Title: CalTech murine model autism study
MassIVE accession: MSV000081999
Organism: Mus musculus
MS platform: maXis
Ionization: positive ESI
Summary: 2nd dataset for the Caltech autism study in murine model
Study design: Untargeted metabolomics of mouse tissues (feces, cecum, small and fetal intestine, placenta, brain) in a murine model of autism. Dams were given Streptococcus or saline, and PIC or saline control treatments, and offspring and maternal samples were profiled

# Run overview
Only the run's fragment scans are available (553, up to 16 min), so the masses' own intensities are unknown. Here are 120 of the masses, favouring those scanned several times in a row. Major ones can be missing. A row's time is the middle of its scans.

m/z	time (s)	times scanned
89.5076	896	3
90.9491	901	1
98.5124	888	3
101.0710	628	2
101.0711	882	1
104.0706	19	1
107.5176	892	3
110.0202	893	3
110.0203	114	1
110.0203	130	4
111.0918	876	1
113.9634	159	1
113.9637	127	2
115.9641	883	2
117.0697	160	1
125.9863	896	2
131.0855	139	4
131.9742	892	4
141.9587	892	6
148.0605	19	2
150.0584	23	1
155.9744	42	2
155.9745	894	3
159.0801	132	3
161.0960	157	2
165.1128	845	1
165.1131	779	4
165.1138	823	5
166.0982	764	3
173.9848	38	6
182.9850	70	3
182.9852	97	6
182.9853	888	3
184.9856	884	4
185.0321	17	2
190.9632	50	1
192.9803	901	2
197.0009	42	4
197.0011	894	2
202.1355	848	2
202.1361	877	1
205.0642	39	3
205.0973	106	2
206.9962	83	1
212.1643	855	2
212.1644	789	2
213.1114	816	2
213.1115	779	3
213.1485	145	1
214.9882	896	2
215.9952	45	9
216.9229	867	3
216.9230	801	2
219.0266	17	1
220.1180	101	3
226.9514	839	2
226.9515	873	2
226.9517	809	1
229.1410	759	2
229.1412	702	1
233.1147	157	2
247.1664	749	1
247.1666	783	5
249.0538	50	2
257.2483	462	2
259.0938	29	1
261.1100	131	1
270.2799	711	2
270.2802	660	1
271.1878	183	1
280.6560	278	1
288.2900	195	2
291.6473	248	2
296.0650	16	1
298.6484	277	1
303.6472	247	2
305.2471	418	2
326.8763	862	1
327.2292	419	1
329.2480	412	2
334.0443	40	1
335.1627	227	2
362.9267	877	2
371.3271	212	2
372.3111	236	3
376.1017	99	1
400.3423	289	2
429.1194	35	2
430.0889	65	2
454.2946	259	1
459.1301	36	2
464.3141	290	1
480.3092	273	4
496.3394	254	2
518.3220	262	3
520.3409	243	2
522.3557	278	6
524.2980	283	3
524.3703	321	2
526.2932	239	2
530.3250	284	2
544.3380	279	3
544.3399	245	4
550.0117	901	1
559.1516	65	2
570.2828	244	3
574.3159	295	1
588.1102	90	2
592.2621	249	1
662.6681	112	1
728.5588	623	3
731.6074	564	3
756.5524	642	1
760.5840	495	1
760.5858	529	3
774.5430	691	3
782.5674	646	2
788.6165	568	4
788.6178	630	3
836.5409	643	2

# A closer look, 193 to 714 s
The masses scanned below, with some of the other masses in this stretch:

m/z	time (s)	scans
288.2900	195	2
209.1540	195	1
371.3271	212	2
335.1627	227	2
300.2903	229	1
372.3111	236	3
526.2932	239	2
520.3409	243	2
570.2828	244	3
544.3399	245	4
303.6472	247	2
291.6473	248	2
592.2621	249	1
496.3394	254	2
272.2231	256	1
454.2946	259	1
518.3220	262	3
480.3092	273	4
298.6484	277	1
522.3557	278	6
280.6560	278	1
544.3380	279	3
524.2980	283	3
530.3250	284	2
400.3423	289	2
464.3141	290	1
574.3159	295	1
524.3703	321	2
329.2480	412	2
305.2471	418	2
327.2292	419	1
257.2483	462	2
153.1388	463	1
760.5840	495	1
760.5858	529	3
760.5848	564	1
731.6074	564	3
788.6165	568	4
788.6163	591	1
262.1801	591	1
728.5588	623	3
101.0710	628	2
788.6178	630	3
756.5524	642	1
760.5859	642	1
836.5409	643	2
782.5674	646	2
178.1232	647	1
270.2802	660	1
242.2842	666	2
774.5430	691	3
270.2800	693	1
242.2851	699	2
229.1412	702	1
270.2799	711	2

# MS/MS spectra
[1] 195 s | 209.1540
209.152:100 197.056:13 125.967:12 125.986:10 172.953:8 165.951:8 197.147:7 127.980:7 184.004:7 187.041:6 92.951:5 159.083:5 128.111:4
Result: Ion formula probably C13H21O2+. This scan alone may not settle the call.

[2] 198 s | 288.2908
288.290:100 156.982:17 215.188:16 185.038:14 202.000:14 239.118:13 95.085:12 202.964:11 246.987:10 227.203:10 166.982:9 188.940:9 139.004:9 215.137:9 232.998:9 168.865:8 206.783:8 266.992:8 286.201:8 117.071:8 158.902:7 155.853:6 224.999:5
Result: Ion formula probably C17H38NO2+. This scan alone may not settle the call.

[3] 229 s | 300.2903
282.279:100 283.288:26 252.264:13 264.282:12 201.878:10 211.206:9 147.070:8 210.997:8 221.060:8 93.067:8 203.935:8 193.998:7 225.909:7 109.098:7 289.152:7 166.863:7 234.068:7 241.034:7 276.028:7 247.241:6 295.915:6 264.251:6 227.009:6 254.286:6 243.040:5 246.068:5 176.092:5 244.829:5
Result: Losses from the precursor: H2O to 282.279. Assigned ions: 282.279 C18H36NO+, 247.241 C18H31+, 211.206 C14H27O+. C18H38NO2+; most likely C18H37NO2 as [M+H]+. No structure assigned. (p = 0.79)

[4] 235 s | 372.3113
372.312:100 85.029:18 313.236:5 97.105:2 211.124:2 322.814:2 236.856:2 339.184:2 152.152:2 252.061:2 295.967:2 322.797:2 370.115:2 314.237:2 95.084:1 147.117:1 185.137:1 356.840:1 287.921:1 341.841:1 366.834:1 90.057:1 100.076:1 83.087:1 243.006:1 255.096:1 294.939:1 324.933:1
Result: Fragments: 313.236 C18H33O4+, 147.117 C11H15+, 95.084 C7H11+, 85.029 C4H5O2+. Ion formula C21H42NO4+; adduct and structure open. (p = 0.98) Class: Fatty Acyls.

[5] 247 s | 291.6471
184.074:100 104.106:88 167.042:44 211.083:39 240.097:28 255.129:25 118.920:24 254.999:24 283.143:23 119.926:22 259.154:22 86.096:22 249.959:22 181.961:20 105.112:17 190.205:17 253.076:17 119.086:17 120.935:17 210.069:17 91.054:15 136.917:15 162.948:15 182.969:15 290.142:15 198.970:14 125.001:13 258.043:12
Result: Fragments with one fitting formula: 91.054 C7H7+, 86.096 C5H12N+. Commonly read as 91.054 (benzyl or tropylium), though other structures fit.

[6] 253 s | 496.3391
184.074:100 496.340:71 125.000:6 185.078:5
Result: Assigned product ions: 184.074 C5H15NO4P+, 125.000 C2H6O4P+. Ion formula C24H51NO7P+; adduct and structure open. (p = 0.99) Class: Glycerophospholipids.

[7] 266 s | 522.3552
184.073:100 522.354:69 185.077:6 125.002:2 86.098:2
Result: Ion formula C26H53NO7P+; adduct and structure open. (p = 1.00) Class: Glycerophospholipids.

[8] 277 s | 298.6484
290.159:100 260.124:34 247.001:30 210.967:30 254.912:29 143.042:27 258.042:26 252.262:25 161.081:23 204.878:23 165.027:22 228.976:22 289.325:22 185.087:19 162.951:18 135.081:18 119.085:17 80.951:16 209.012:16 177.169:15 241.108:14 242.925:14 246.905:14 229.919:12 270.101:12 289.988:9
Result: Not annotated.

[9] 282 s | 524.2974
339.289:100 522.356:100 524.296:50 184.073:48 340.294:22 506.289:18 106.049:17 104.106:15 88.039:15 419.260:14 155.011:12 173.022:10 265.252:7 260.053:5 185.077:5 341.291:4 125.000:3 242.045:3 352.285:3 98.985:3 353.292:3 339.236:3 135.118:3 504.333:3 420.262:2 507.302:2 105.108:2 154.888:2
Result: Assigned ions: 339.289 C21H39O3+, 184.073 C5H15NO4P+. C24H47NO9P+; most likely C24H46NO9P as [M+H]+. No structure assigned. (p = 0.99)

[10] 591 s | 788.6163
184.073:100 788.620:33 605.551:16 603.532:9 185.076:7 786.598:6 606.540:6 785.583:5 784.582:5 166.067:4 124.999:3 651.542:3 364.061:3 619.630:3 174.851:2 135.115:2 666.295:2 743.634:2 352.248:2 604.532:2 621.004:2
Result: Fragments: 605.551 C39H73O4+, 603.532 C39H71O4+, 184.073 C5H15NO4P+. Level 3: PC 36:1 | C44H86NO8P | [M+H]+. Only the total of carbons and double bonds is known.

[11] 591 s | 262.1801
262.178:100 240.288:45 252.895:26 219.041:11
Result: Ion formula probably C16H24NO2+.

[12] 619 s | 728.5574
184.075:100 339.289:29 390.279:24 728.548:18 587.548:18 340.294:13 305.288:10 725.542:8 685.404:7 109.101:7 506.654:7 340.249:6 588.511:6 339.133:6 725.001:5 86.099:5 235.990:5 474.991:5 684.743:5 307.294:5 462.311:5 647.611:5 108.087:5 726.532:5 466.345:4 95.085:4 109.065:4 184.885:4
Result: Assigned product ions: 339.289 C21H39O3+, 184.075 C12H10NO+. C41H79NO7P+; most likely C41H78NO7P as [M+H]+. No structure assigned. (p = 0.75) Class: Glycerophospholipids.

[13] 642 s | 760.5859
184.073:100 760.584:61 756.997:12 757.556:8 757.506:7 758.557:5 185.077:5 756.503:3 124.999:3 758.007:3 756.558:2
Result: Fragments are those of a phosphatidylcholine. Mass fits PC 34:1, C42H82NO8P, as [M+H]+.

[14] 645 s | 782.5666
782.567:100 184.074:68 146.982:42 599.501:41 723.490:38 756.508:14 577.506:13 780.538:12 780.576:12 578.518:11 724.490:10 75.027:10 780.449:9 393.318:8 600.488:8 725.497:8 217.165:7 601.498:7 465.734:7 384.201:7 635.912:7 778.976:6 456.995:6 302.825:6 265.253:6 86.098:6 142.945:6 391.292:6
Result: Elutes with scan 13, and together they fit one molecule, C42H82NO8P, as [M+H]+ there and [M+Na]+ here. So this ion is probably C42H82NNaO8P+.

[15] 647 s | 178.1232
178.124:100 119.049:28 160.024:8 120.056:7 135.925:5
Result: Ion formula C11H16NO+; adduct and structure open. (p = 0.90)

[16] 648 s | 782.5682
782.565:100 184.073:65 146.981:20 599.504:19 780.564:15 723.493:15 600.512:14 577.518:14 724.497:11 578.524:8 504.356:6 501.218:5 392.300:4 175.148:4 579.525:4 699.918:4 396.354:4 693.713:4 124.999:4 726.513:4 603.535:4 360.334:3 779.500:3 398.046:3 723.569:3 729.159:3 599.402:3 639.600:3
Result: Elutes with scan 13, and together they fit one molecule, C42H82NO8P, as [M+H]+ there and [M+Na]+ here. That would make the ion C42H82NNaO8P+.

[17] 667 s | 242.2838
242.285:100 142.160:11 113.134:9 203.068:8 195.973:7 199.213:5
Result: Ion formula probably C16H36N+. This scan alone may not settle the call.

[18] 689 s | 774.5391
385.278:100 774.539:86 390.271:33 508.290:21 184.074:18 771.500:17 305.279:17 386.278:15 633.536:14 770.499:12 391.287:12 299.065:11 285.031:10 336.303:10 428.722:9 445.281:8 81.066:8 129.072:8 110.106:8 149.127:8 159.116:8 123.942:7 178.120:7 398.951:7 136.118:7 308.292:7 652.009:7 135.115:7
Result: Fragment formulas: 633.536 C40H74O3P+, 308.292 C20H38NO+, 299.065 C13H16O6P+, 159.116 C12H15+. Ion formula C45H77NO7P+; adduct and structure open. (p = 0.90)

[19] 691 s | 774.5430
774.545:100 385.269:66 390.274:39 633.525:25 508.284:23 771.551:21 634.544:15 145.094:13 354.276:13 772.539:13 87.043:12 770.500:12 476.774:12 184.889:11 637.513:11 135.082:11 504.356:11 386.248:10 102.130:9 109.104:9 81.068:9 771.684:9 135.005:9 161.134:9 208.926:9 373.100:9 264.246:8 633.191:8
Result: Losses from the precursor: C2H8NO4P to 633.525. Fragment formulas: 508.284 C27H43NO6P+, 390.274 C20H41NO4P+, 385.269 C18H42O6P+, 87.043 C4H7O2+. Likely the lipid PE O-40:8 (C45H76NO7P, [M+H]+). (p = 0.79)

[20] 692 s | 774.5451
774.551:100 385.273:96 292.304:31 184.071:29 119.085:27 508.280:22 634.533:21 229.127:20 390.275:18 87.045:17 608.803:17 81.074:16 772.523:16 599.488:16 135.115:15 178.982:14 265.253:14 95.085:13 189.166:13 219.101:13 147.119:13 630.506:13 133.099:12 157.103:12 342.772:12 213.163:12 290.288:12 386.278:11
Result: Fragments with one fitting formula: 95.085 C7H11+, 87.045 C4H7O2+.

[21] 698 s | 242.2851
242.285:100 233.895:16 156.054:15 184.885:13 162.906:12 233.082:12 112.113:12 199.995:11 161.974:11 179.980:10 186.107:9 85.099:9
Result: Ion formula probably C16H36N+. This scan alone may not settle the call.

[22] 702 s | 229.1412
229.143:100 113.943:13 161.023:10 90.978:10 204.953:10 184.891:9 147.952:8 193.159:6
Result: Ion formula probably C12H21O4+. Possibly formed in the source.

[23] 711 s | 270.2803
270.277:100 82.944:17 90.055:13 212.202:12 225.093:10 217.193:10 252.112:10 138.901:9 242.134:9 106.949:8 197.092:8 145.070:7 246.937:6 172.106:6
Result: Ion formula probably C17H36NO+. This scan alone may not settle the call.

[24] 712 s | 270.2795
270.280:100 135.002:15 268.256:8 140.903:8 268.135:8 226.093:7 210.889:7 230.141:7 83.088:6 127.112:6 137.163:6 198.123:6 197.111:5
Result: Ion formula C17H36NO+; adduct and structure open. This scan alone may not settle the call.

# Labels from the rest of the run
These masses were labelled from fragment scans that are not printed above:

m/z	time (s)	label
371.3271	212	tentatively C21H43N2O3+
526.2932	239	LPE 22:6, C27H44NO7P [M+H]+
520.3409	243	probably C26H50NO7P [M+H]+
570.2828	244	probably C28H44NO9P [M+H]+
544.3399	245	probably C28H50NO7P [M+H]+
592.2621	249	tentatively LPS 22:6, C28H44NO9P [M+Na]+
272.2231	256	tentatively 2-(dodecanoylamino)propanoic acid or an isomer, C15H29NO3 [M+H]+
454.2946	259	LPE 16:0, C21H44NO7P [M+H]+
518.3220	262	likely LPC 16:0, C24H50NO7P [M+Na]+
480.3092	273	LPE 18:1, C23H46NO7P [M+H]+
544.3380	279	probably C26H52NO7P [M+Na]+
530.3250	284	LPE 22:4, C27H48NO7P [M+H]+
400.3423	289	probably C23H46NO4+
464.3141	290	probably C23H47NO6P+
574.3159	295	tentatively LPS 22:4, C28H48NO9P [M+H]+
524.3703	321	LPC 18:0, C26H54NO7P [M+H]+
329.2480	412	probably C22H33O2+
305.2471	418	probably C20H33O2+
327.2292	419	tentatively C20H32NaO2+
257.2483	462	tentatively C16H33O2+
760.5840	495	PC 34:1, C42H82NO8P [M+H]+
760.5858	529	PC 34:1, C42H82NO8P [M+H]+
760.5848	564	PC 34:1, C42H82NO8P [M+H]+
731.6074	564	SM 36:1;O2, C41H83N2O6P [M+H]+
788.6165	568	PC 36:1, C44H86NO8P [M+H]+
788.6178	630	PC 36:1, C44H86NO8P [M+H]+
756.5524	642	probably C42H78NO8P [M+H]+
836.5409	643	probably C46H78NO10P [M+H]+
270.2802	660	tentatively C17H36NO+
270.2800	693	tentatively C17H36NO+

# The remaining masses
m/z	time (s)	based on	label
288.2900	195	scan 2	tentatively C17H38NO2+
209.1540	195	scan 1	tentatively C13H21O2+
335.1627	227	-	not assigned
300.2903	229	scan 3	probably C18H37NO2 [M+H]+
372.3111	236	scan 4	C21H42NO4+
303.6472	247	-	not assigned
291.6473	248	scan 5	not assigned
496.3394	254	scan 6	C24H51NO7P+
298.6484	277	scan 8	not assigned
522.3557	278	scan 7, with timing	probably [M+H]+ of the molecule that gives 544.3380 (C26H52NO7P)
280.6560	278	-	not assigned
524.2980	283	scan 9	probably C24H46NO9P [M+H]+
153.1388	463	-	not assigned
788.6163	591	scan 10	PC 36:1, C44H86NO8P [M+H]+
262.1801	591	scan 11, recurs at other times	tentatively C16H24NO2+ (perhaps background, or a peak's tail)
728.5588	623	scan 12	probably C41H78NO7P [M+H]+
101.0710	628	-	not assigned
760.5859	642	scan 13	PC 34:1, C42H82NO8P [M+H]+
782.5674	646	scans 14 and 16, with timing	probably [M+Na]+ of the molecule that gives 760.5859 (PC 34:1)
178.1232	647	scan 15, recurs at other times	C11H16NO+ (perhaps background, or a peak's tail)
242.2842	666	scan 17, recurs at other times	tentatively C16H36N+ (perhaps background, or a peak's tail)
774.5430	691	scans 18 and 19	likely PE O-40:8, C45H76NO7P [M+H]+
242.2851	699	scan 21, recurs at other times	tentatively C16H36N+ (perhaps background, or a peak's tail)
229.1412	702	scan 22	tentatively C12H21O4+
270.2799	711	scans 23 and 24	tentatively C17H36NO+

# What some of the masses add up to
- At 279 s, 2 masses probably come from one molecule, C26H52NO7P: 544.3380 [M+Na]+ and 522.3557 [M+H]+.
- At 642 s, 2 masses probably come from one molecule, PC 34:1 (C42H82NO8P): 760.5859 [M+H]+ and 782.5674 [M+Na]+.